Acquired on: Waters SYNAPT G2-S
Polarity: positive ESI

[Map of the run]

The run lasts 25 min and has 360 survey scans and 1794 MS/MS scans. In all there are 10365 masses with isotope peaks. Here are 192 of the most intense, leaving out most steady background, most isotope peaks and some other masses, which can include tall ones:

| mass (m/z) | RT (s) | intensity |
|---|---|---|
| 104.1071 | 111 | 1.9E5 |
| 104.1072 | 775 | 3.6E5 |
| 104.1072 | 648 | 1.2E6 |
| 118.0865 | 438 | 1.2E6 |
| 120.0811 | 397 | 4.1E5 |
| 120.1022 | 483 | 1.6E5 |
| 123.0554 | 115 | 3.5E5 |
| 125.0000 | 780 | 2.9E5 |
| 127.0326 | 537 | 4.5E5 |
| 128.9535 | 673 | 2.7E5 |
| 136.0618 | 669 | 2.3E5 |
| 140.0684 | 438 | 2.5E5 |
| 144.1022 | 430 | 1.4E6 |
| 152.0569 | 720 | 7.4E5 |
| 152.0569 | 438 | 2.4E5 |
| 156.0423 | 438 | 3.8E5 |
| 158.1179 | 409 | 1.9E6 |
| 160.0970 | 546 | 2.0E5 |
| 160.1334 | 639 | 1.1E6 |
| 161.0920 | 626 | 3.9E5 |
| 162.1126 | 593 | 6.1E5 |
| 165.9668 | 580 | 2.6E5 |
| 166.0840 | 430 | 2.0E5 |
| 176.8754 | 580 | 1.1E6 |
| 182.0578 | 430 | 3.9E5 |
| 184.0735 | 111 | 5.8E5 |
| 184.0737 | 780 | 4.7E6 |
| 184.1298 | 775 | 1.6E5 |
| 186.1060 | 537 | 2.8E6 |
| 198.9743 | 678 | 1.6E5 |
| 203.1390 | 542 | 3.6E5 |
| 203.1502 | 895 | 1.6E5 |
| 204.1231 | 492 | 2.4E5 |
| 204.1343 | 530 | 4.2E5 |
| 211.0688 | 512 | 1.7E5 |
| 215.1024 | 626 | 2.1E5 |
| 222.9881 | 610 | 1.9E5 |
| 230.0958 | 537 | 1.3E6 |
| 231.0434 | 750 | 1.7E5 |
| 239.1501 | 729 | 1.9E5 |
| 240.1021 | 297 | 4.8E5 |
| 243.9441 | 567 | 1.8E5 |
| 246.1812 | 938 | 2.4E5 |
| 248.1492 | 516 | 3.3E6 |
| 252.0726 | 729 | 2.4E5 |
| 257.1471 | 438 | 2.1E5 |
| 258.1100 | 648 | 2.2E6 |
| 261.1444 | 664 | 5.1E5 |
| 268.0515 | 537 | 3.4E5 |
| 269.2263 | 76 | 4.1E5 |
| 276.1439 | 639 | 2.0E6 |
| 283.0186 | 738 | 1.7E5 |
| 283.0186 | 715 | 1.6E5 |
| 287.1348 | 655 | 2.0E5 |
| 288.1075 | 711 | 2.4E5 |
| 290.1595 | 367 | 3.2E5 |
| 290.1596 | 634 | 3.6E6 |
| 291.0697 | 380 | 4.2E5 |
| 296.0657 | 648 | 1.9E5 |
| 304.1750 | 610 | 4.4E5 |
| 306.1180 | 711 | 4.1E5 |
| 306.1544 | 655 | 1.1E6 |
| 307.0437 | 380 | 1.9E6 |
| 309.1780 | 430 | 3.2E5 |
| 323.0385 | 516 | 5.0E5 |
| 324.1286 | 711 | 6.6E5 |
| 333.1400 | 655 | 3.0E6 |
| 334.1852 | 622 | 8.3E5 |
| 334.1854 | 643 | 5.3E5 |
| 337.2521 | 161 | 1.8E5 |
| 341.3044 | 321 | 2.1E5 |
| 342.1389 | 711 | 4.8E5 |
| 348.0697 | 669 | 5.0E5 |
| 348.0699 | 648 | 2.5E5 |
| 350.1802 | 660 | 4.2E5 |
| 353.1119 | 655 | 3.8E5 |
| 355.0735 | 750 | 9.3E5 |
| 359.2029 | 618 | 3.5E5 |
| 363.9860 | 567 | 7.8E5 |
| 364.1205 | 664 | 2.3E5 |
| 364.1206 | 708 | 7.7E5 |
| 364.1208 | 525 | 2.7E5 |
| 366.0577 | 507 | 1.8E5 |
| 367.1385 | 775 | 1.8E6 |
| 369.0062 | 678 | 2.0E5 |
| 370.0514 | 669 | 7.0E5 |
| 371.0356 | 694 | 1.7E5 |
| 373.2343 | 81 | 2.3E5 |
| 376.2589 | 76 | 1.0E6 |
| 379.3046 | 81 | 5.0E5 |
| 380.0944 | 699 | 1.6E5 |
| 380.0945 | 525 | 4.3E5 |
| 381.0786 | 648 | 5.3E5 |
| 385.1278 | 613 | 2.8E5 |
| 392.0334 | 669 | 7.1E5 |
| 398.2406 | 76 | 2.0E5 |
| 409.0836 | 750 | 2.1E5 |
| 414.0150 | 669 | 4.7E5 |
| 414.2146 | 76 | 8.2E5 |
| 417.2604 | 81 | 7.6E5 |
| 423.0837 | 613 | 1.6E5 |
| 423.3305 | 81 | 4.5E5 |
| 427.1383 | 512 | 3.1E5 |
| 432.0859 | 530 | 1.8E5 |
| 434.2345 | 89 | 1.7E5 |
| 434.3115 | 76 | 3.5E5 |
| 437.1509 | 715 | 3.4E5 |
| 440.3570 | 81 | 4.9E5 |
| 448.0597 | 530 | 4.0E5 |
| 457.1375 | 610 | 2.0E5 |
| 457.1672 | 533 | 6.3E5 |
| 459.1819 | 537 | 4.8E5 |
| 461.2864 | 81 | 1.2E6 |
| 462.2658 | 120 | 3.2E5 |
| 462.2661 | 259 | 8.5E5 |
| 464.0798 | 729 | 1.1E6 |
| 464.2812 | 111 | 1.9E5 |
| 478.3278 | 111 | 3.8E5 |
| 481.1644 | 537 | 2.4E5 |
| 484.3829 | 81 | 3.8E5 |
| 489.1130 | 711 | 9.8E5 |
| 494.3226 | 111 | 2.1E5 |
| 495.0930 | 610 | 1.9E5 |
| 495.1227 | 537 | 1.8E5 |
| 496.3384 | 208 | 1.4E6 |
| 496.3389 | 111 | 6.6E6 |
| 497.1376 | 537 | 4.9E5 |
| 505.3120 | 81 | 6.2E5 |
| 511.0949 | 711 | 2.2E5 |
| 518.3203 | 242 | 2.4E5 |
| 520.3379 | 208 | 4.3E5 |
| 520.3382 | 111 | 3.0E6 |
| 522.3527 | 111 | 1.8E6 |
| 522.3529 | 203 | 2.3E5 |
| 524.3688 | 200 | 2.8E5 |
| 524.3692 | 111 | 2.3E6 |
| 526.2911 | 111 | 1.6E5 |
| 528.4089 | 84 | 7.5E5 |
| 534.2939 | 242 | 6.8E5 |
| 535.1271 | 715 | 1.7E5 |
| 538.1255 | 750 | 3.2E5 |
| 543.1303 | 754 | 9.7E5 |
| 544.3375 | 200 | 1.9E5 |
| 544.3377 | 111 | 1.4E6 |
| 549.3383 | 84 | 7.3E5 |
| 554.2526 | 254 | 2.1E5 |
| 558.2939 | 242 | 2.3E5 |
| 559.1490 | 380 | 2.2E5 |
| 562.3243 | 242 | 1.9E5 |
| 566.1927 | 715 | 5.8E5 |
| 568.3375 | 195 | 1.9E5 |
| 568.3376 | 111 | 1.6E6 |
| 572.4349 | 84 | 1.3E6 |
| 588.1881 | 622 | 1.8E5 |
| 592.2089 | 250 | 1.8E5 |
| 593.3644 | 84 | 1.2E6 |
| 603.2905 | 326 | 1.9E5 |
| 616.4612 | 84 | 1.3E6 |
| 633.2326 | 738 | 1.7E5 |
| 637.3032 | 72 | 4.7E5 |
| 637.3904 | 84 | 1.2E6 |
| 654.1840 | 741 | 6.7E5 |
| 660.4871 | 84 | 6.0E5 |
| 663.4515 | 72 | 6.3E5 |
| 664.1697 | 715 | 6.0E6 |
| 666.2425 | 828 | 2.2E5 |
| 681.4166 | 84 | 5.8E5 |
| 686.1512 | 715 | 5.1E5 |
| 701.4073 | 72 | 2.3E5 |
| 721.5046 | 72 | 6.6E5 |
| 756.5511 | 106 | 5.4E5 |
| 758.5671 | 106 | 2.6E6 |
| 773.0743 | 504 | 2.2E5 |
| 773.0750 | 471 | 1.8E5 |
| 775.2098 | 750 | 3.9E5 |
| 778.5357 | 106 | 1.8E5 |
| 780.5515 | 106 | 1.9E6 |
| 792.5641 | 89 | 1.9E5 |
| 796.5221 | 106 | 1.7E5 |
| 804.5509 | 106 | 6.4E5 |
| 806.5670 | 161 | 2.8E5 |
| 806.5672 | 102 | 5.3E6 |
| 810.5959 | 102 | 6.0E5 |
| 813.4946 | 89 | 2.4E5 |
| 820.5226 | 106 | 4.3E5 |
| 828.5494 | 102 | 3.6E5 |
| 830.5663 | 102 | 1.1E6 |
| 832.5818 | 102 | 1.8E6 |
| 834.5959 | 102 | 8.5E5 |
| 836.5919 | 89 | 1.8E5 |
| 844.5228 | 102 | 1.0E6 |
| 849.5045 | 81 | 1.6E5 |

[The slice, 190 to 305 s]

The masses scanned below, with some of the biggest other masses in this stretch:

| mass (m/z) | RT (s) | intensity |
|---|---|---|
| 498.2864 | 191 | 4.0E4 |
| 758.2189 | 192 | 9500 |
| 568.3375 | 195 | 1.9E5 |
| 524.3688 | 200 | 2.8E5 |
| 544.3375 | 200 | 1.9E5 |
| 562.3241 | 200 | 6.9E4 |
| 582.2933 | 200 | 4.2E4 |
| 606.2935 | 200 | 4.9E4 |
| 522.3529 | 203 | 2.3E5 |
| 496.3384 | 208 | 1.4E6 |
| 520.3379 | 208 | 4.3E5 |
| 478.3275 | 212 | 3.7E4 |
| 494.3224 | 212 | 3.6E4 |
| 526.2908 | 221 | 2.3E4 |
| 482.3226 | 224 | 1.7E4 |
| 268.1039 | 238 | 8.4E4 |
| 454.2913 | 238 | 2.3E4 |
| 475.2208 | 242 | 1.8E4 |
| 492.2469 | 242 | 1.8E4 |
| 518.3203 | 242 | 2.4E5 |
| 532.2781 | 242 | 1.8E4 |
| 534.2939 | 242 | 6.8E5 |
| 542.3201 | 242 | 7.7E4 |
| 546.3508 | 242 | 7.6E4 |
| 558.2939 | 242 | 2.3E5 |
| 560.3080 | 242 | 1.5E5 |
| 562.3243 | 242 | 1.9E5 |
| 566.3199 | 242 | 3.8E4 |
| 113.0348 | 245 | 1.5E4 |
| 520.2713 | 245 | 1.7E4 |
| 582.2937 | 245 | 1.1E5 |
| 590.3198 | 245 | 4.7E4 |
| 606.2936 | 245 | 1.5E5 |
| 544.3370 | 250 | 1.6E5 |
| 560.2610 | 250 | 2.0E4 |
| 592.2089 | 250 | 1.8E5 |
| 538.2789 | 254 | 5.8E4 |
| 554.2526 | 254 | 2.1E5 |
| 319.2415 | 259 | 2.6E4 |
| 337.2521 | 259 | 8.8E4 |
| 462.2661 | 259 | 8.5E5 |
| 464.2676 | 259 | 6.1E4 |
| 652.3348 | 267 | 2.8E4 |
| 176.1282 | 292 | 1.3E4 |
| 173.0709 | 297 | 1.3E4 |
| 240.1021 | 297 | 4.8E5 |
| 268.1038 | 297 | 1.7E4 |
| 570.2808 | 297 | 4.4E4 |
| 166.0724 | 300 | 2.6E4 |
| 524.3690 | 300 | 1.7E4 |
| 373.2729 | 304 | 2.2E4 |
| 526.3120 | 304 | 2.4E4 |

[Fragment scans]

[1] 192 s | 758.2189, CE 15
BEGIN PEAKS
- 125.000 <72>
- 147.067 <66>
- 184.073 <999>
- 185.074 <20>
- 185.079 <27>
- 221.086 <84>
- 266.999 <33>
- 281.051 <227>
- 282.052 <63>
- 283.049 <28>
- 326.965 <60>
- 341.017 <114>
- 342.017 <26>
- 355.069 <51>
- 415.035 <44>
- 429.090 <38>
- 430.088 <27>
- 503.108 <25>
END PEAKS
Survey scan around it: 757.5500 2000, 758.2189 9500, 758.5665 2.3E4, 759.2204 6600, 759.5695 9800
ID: Reads as siloxane background ion. A better scan would help confirm this. The spectrum may be mixed.

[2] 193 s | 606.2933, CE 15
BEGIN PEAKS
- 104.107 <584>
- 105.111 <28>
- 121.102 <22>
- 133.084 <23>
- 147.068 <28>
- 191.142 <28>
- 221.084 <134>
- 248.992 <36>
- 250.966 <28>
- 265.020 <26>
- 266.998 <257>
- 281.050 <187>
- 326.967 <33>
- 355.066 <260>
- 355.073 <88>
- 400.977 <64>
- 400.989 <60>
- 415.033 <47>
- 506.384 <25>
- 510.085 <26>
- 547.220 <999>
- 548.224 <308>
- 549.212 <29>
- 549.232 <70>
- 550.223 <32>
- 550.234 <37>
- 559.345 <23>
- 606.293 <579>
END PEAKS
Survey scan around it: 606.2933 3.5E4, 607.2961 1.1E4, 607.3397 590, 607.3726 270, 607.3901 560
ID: Likely the lipid LPC 22:6 (C30H50NO7P, [M+K]+).
Peak formulas, by exact mass: 606.293: C30H50KNO7P+ (precursor) | 547.220: C27H41KO7P+ (loss of C3H9N) | 355.073: C14H21KO6P+ | 221.084: C15H11NO+• | 104.107: C5H14NO+

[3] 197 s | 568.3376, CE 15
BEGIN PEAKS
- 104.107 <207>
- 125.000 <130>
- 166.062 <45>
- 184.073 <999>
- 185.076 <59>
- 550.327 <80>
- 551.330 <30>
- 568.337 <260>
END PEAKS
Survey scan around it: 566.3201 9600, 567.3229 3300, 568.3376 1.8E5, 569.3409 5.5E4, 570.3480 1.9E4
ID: Appears at about the same time as scan 2, and together they fit one molecule, C30H50NO7P, as [M+K]+ there and [M+H]+ here. LPC 22:6, C30H50NO7P, [M+H]+; lysophosphatidylcholine by its class-specific fragments.
Peak formulas, by exact mass: 568.337: C30H51NO7P+ (precursor) | 550.327: C30H49NO6P+ (loss of H2O) | 184.073: C5H15NO4P+ | 166.062: C5H13NO3P+ | 125.000: C2H6O4P+ | 104.107: C5H14NO+

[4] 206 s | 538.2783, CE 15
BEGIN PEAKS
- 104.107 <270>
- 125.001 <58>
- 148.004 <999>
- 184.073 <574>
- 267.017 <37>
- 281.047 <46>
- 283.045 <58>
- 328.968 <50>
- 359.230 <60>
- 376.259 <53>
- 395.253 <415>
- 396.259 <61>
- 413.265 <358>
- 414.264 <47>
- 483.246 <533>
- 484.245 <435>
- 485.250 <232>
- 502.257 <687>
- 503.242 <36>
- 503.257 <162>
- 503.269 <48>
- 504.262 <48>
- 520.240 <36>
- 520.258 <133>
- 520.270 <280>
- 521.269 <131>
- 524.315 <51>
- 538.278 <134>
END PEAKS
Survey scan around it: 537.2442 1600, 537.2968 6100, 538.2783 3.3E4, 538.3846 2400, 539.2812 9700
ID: [M+Na]+ of C26H45NO7S. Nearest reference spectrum Taurocholic acid, CC(CCC(O)=NCCS(=O)(=O)O)C1CCC2C3C(O)CC4CC(O)CCC4(C)C3CC(O)C12C; the fit is partial, so an isomer is as likely.
Peak formulas, by exact mass: 538.278: C26H45NNaO7S+ (precursor) | 520.270: C26H43NNaO6S+ (loss of H2O) | 413.265: C24H38NaO4+ | 148.004: C2H7NNaO3S+

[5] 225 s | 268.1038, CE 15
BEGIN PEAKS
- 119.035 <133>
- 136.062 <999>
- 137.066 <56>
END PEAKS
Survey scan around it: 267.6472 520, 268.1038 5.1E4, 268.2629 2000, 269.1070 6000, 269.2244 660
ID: [M+H]+ of C10H13N5O4; best candidate, uncertain: Adenosine, Nc1ncnc2c1ncn2C1OC(CO)C(O)C1O.
Structure candidates for C10H13N5O4 [M+H]+, most likely first: Adenosine, Nc1ncnc2c1ncn2C1OC(CO)C(O)C1O 0.56 | something else 0.44
Peak formulas, by exact mass: 136.062: C5H6N5+ | 119.035: C5H3N4+

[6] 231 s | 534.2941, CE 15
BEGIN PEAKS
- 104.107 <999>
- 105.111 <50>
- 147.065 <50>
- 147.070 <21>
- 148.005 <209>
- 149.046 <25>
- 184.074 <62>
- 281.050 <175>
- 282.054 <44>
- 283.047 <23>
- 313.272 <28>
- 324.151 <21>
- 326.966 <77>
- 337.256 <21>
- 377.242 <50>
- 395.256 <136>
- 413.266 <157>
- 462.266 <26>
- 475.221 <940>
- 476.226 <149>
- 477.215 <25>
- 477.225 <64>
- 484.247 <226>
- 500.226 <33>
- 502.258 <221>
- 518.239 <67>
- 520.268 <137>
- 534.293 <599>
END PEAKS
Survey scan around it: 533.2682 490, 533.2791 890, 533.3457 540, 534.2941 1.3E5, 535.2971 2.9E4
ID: Likely the lipid LPC 16:0 (C24H50NO7P, [M+K]+).
Peak formulas, by exact mass: 534.293: C24H50KNO7P+ (precursor) | 475.221: C21H41KO7P+ (loss of C3H9N) | 147.065: C6H11O4+ | 104.107: C5H14NO+

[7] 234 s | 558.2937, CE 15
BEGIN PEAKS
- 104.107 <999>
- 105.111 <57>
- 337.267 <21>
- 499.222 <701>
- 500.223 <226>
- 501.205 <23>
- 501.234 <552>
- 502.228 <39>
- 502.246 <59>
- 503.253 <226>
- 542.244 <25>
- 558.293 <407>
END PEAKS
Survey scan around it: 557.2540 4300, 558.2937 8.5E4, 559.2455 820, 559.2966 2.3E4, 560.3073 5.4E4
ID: A weak lead: LPC 18:2, C26H50NO7P, [M+K]+.
Peak formulas, by exact mass: 558.293: C26H50KNO7P+ (precursor) | 503.253: C23H45KO7P+ (loss of C3H5N) | 499.222: C23H41KO7P+ (loss of C3H9N) | 104.107: C5H14NO+

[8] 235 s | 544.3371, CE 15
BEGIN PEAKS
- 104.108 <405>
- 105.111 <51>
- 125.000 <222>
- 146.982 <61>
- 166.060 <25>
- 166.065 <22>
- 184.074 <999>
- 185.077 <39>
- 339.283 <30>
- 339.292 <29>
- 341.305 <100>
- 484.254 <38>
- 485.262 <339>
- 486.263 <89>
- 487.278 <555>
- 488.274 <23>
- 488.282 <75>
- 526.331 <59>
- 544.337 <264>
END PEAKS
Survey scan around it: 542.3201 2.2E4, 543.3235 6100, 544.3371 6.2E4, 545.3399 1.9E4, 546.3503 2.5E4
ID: Likely the lipid LPC 20:4 (C28H50NO7P, [M+H]+).
Peak formulas, by exact mass: 544.337: C28H51NO7P+ (precursor) | 526.331: C28H49NO6P+ (loss of H2O) | 341.305: C21H41O3+ | 184.074: C5H15NO4P+ | 125.000: C2H6O4P+ | 104.108: C5H14NO+

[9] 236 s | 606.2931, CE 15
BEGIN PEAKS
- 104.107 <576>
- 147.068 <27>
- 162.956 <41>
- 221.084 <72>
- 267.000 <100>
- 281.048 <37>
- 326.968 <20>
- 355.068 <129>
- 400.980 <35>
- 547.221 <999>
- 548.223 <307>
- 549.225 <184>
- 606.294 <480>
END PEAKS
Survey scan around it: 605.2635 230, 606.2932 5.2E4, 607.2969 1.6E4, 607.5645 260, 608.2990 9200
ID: Likely the lipid LPC 22:6 (C30H50NO7P, [M+K]+).
Peak formulas, by exact mass: 606.294: C30H50KNO7P+ (precursor) | 549.225: C26H41KNO7P+• | 547.221: C27H41KO7P+ (loss of C3H9N) | 162.956: C2H5KO4P+ | 104.107: C5H14NO+

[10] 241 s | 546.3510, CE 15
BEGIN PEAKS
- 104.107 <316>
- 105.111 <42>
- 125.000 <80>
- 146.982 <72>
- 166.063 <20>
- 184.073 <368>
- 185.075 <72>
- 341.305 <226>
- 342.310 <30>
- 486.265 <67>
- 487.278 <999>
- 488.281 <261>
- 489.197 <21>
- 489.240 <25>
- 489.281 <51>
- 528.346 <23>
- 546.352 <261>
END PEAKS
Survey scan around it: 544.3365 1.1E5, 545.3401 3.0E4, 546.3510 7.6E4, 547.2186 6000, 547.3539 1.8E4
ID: Level 3: C26H54NO7P | [M+Na]+ | LPC 18:0 or isomer.
Peak formulas, by exact mass: 546.352: C26H54NNaO7P+ (precursor) | 487.278: C23H45NaO7P+ (loss of C3H9N) | 341.305: C21H41O3+ | 146.982: C2H5NaO4P+ | 104.107: C5H14NO+

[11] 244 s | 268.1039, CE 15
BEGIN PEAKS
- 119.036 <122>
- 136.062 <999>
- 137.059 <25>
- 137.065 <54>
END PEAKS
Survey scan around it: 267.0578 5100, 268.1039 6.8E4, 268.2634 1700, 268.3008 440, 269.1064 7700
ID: [M+H]+ of C10H13N5O4; best candidate, uncertain: Adenosine, Nc1ncnc2c1ncn2C1OC(CO)C(O)C1O.
Structure candidates for C10H13N5O4 [M+H]+, most likely first: Adenosine, Nc1ncnc2c1ncn2C1OC(CO)C(O)C1O 0.65 | something else 0.35
Peak formulas, by exact mass: 136.062: C5H6N5+ | 119.036: C5H3N4+

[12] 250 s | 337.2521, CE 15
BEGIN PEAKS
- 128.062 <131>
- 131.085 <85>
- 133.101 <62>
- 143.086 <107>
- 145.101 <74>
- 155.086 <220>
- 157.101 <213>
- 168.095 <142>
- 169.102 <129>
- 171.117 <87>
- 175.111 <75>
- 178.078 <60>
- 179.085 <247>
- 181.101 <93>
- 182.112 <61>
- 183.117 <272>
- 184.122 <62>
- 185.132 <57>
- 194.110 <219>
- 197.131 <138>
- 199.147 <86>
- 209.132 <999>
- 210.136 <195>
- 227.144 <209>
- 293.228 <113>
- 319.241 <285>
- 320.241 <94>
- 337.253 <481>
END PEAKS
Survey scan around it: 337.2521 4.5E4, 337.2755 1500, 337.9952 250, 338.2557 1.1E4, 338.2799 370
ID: Tentative composition C24H33O+. A better scan would help confirm this.
Peak formulas, by exact mass: 337.253: C24H33O+ (precursor) | 319.241: C24H31+ (loss of H2O) | 293.228: C22H29+ (loss of C2H4O) | 227.144: C16H19O+ | 209.132: C16H17+ | 194.110: C15H14+• | 185.132: C14H17+ | 183.117: C14H15+ | 181.101: C14H13+ | 179.085: C14H11+ | 175.111: C12H15O+ | 171.117: C13H15+ | 169.102: C13H13+ | 168.095: C13H12+• | 157.101: C12H13+ | 155.086: C12H11+ | 145.101: C11H13+ | 143.086: C11H11+ | 133.101: C10H13+ | 131.085: C10H11+ | 128.062: C10H8+•

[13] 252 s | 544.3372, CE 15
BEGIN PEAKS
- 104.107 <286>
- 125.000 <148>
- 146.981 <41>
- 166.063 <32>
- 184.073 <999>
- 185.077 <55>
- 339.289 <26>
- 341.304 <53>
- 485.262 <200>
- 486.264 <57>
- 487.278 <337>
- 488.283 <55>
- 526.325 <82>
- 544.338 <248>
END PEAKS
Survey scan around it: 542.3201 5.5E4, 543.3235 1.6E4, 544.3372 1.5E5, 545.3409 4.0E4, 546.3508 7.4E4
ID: Likely the lipid LPC 20:4 (C28H50NO7P, [M+H]+).
Peak formulas, by exact mass: 544.338: C28H51NO7P+ (precursor) | 341.304: C21H41O3+ | 184.073: C5H15NO4P+ | 125.000: C2H6O4P+ | 104.107: C5H14NO+

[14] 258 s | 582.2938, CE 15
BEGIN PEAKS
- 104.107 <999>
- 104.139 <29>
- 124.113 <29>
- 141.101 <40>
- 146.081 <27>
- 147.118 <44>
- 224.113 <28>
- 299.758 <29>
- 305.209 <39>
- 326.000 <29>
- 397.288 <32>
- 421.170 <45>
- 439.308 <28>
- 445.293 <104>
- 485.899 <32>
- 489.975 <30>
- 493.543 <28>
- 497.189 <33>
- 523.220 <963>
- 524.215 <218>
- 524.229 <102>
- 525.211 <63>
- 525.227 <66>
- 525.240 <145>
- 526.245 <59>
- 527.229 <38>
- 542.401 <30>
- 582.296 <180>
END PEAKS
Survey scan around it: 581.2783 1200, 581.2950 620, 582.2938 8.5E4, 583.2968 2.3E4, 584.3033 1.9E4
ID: This mass peaks at the same time as that of scan 8, and the two masses fit one molecule, C28H50NO7P, as [M+H]+ there and [M+K]+ here. That would make the ion C28H50KNO7P+.
Peak formulas, by exact mass: 582.296: C28H50KNO7P+ (precursor) | 525.240: C25H43KO7P+ (loss of C3H7N) | 524.229: C25H42KO7P+• | 524.215: C24H40KNO7P+ (loss of C4H10) | 523.220: C25H41KO7P+ (loss of C3H9N) | 104.107: C5H14NO+

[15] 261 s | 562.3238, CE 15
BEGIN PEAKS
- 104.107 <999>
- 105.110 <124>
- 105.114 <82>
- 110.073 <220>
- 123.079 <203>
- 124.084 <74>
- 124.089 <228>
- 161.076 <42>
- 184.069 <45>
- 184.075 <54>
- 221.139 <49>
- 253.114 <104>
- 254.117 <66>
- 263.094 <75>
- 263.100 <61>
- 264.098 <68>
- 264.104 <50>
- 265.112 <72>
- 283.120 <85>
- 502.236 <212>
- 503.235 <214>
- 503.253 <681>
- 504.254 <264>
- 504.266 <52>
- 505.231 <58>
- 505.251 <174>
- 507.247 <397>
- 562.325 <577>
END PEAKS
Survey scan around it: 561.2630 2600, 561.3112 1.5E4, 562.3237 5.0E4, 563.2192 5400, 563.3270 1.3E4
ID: This mass peaks at the same time as that of scan 10, and together they fit one molecule, C26H54NO7P, as [M+Na]+ there and [M+K]+ here. From this scan alone: Mass differences fit C3H9N to 503.253. By mass alone: 105.114 C3H13N4+, 104.107 C5H14NO+.

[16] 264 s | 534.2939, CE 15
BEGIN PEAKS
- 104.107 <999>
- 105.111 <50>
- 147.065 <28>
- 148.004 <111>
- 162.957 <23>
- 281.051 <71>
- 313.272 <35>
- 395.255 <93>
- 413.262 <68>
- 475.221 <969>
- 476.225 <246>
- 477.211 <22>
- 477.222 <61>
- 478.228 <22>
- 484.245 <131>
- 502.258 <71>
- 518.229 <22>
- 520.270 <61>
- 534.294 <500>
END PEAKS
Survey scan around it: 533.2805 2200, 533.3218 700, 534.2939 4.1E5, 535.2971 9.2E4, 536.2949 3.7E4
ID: Likely the lipid LPC 16:0 (C24H50NO7P, [M+K]+).
Peak formulas, by exact mass: 534.294: C24H50KNO7P+ (precursor) | 475.221: C21H41KO7P+ (loss of C3H9N) | 104.107: C5H14NO+

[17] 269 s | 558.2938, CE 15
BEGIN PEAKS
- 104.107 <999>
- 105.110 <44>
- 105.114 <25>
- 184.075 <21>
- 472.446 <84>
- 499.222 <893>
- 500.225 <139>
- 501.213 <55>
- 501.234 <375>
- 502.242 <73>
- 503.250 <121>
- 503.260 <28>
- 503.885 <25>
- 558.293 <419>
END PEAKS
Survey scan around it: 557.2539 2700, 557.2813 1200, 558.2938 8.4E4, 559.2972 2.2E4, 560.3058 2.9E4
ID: Likely the lipid LPC 18:2 (C26H50NO7P, [M+K]+). This ion alone may not settle the call.
Peak formulas, by exact mass: 558.293: C26H50KNO7P+ (precursor) | 499.222: C23H41KO7P+ (loss of C3H9N) | 104.107: C5H14NO+

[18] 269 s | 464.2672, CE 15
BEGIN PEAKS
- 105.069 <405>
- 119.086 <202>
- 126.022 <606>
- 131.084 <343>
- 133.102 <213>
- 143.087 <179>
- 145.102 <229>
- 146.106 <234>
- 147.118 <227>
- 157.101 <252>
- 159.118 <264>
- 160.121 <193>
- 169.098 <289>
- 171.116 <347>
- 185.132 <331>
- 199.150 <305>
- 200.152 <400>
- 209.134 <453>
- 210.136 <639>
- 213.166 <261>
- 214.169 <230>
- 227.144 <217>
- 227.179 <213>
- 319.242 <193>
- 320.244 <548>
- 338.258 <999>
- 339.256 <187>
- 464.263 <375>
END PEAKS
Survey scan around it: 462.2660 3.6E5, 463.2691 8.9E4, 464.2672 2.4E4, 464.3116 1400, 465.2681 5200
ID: By mass alone: 159.118 C12H15+, 157.101 C12H13+, 147.118 C11H15+, 145.102 C11H13+, 133.102 C10H13+, 119.086 C9H11+, 105.069 C8H9+.

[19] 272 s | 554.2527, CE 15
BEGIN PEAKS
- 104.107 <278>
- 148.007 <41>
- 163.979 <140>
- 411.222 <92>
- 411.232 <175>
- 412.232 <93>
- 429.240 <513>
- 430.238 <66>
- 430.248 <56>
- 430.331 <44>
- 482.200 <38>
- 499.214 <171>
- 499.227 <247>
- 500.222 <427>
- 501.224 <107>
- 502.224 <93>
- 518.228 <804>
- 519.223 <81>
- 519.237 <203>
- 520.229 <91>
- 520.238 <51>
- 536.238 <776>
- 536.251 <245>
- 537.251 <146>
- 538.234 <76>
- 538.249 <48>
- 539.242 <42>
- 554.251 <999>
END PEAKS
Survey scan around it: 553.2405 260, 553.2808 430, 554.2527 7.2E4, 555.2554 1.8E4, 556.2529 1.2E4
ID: This mass peaks at the same time as that of scan 4, and together they fit one molecule, C26H45NO7S, as [M+Na]+ there and [M+K]+ here. Going by this scan only: Mass differences fit 3 H2O to 500.222. By mass alone: 104.107 C5H14NO+.

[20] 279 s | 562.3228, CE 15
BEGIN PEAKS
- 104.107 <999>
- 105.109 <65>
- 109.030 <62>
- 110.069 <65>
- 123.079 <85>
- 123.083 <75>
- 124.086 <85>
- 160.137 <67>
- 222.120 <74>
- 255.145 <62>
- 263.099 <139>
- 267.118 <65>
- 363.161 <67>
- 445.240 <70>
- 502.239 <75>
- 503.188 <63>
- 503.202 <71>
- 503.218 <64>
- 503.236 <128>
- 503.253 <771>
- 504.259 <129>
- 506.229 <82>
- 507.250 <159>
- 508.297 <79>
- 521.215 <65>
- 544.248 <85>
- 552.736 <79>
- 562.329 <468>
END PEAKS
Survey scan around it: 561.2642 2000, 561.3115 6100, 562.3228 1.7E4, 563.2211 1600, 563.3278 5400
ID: This mass peaks at the same time as that of scan 10, and the two masses fit one molecule, C26H54NO7P, as [M+Na]+ there and [M+K]+ here. A weak lead: LPC 18:0, C26H54NO7P, [M+K]+. A better scan would help confirm this.
Peak formulas, by exact mass: 562.329: C26H54KNO7P+ (precursor) | 508.297: C26H48KNO4P+ (loss of 3 H2O) | 503.253: C23H45KO7P+ (loss of C3H9N) | 104.107: C5H14NO+

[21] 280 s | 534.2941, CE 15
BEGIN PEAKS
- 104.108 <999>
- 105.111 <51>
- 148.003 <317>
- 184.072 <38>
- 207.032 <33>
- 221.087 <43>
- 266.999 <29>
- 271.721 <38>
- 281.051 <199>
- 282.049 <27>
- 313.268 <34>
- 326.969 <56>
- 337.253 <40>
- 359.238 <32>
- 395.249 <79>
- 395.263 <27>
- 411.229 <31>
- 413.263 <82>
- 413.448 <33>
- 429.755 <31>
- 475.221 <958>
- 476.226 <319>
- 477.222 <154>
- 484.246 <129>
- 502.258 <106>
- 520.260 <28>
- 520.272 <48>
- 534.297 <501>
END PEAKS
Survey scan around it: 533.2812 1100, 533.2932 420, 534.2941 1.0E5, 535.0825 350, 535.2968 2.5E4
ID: Likely the lipid LPC 16:0 (C24H50NO7P, [M+K]+).
Peak formulas, by exact mass: 534.297: C24H50KNO7P+ (precursor) | 475.221: C21H41KO7P+ (loss of C3H9N) | 104.108: C5H14NO+

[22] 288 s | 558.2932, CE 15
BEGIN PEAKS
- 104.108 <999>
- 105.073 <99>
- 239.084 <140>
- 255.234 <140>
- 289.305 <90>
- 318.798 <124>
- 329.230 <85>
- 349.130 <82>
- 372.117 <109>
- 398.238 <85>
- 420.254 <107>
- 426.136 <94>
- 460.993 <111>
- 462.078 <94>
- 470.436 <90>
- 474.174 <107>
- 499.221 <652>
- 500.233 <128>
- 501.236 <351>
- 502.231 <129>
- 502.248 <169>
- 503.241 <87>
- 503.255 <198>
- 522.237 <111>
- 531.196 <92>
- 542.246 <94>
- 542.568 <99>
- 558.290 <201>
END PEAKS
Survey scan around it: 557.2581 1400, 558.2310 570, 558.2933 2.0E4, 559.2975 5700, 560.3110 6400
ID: Likely the lipid LPC 18:2 (C26H50NO7P, [M+K]+). This ion alone may not settle the call.
Peak formulas, by exact mass: 558.290: C26H50KNO7P+ (precursor) | 503.255: C23H45KO7P+ (loss of C3H5N) | 502.231: C22H42KNO7P+ (loss of C4H8) | 501.236: C23H43KO7P+ (loss of C3H7N) | 499.221: C23H41KO7P+ (loss of C3H9N) | 420.254: C22H39KNO4+ | 255.234: C16H31O2+ | 104.108: C5H14NO+

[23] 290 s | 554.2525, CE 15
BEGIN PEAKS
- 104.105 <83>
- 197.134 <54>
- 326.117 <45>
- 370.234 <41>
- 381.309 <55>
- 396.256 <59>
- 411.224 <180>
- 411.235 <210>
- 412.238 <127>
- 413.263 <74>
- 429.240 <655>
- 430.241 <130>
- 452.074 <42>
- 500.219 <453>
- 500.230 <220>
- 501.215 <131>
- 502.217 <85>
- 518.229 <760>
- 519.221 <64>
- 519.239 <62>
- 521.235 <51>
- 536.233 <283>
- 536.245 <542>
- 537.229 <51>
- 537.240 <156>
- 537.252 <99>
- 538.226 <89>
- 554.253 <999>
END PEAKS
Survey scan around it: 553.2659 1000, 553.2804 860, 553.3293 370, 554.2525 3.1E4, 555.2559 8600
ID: This mass peaks at the same time as that of scan 4, and together they fit one molecule, C26H45NO7S, as [M+Na]+ there and [M+K]+ here. That would make the ion C26H45KNO7S+.
Peak formulas, by exact mass: 554.253: C26H45KNO7S+ (precursor) | 538.226: C25H41KNO7S+ (loss of CH4) | 537.252: C26H44KNO6S+• | 537.229: C26H42KO7S+ (loss of NH3) | 536.245: C26H43KNO6S+ (loss of H2O) | 519.221: C26H40KO6S+ (loss of H2O + NH3) | 502.217: C26H39KO5S+• | 429.240: C24H38KO4+ | 413.263: C25H42KS+ | 412.238: C18H38NO7S+ | 411.235: C21H40KO3S+ | 326.117: C14H25KNO3S+ | 197.134: C15H17+

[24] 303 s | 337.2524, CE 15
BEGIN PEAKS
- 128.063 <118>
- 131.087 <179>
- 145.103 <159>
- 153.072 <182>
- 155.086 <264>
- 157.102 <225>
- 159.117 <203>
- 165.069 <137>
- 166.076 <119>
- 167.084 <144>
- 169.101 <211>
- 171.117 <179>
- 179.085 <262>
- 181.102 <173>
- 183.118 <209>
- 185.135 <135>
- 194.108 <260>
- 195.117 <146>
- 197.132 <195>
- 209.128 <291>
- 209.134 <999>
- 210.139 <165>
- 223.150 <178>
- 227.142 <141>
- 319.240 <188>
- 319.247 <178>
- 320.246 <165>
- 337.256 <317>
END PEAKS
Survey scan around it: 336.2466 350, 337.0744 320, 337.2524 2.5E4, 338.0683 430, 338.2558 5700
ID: Tentative composition C24H33O+. A better scan would help confirm this.
Peak formulas, by exact mass: 337.256: C24H33O+ (precursor) | 319.240: C24H31+ (loss of H2O) | 227.142: C16H19O+ | 223.150: C17H19+ | 209.134: C16H17+ | 197.132: C15H17+ | 195.117: C15H15+ | 194.108: C15H14+• | 183.118: C14H15+ | 181.102: C14H13+ | 179.085: C14H11+ | 171.117: C13H15+ | 169.101: C13H13+ | 165.069: C13H9+ | 159.117: C12H15+ | 157.102: C12H13+ | 155.086: C12H11+ | 131.087: C10H11+ | 128.063: C10H8+•

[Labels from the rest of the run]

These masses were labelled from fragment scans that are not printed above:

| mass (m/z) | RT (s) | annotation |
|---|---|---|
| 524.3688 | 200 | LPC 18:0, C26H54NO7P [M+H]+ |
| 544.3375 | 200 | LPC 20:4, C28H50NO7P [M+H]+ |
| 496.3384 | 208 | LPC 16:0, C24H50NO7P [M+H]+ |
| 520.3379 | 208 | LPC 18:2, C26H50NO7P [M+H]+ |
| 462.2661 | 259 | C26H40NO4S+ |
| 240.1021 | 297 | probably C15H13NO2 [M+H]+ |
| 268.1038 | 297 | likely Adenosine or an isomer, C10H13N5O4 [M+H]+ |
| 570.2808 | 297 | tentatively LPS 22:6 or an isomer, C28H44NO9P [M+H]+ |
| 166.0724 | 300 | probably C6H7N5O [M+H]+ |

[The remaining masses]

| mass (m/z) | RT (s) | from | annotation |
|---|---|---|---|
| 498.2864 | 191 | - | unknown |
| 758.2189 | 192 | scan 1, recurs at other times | probably a siloxane background ion (perhaps background, or a peak's tail) |
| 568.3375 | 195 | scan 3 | LPC 22:6, C30H50NO7P [M+H]+ |
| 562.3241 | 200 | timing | probably [M+K]+ of the molecule that gives 524.3688 (LPC 18:0) |
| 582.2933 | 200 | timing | probably [M+K]+ of the molecule that gives 544.3375 (LPC 20:4) |
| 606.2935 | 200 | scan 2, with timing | probably [M+K]+ of the molecule that gives 568.3375 (LPC 22:6) |
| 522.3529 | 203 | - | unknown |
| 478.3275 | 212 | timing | probably [M+H-H2O]+ of the molecule that gives 496.3384 (LPC 16:0) |
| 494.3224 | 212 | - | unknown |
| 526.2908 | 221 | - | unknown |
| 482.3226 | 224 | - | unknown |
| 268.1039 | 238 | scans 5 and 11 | tentatively Adenosine, C10H13N5O4 [M+H]+ |
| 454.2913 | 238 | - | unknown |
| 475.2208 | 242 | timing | probably an in-source fragment of the molecule that gives 534.2939 (likely LPC 16:0) |
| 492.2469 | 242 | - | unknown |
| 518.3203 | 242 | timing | probably [M+Na]+ of the molecule that gives 534.2939 (likely LPC 16:0) |
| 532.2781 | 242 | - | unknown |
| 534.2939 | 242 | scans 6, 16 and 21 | likely LPC 16:0, C24H50NO7P [M+K]+ |
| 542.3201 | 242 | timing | probably [M+Na]+ of the molecule that gives 558.2939 (likely LPC 18:2) |
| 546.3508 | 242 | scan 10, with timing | probably [M+Na]+ of the molecule that gives 562.3243 (tentatively LPC 18:0) |
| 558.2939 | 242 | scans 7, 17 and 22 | likely LPC 18:2, C26H50NO7P [M+K]+ |
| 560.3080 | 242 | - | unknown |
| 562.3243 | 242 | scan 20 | tentatively LPC 18:0, C26H54NO7P [M+K]+ |
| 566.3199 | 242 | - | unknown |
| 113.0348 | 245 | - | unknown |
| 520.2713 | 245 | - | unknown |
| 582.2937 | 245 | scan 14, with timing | probably [M+K]+ of the molecule that gives 544.3370 (likely LPC 20:4) |
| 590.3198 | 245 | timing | probably [M+Na]+ of the molecule that gives 606.2936 (likely LPC 22:6) |
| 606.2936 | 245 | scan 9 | likely LPC 22:6, C30H50NO7P [M+K]+ |
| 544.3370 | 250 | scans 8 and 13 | likely LPC 20:4, C28H50NO7P [M+H]+ |
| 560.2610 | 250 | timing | probably [M+2Na-H]+ of the molecule that gives 538.2789 (tentatively Taurocholic acid or an isomer) |
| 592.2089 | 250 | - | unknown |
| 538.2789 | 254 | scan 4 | tentatively Taurocholic acid or an isomer, C26H45NO7S [M+Na]+ |
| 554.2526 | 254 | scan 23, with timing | probably [M+K]+ of the molecule that gives 538.2789 (tentatively Taurocholic acid or an isomer) |
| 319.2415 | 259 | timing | probably an in-source fragment of the molecule that gives 337.2521 (tentatively C24H33O+) |
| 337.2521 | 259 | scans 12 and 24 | tentatively C24H33O+ |
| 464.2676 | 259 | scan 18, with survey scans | probably an isotope peak of 462.2661 |
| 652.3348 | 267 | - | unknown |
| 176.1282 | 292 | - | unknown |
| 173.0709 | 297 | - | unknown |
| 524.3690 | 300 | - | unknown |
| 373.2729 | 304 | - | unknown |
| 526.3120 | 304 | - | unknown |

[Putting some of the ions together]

- At 195 s, 2 masses probably come from one molecule, LPC 22:6 (C30H50NO7P): 568.3375 [M+H]+ and 606.2935 [M+K]+.
- At 200 s, 2 masses probably come from one molecule, LPC 18:0 (C26H54NO7P): 524.3688 [M+H]+ and 562.3241 [M+K]+.
- At 200 s, 2 masses probably come from one molecule, LPC 20:4 (C28H50NO7P): 544.3375 [M+H]+ and 582.2933 [M+K]+.
- At 208 s, 2 masses probably come from one molecule, LPC 16:0 (C24H50NO7P): 496.3384 [M+H]+ and 478.3275 [M+H-H2O]+.
- At 242 s, 3 masses probably come from one molecule, likely LPC 16:0 (C24H50NO7P): 534.2939 [M+K]+, 518.3203 [M+Na]+ and 475.2208 fragment.
- At 242 s, 2 masses probably come from one molecule, likely LPC 18:2 (C26H50NO7P): 558.2939 [M+K]+ and 542.3201 [M+Na]+.
- At 242 s, 2 masses probably come from one molecule, tentatively LPC 18:0 (C26H54NO7P): 562.3243 [M+K]+ and 546.3508 [M+Na]+.
- At 245 s, 2 masses probably come from one molecule, likely LPC 22:6 (C30H50NO7P): 606.2936 [M+K]+ and 590.3198 [M+Na]+.
- At 250 s, 2 masses probably come from one molecule, likely LPC 20:4 (C28H50NO7P): 544.3370 [M+H]+ and 582.2937 [M+K]+.
- At 254 s, 3 masses probably come from one molecule, tentatively Taurocholic acid or an isomer (C26H45NO7S): 538.2789 [M+Na]+, 554.2526 [M+K]+ and 560.2610 [M+2Na-H]+.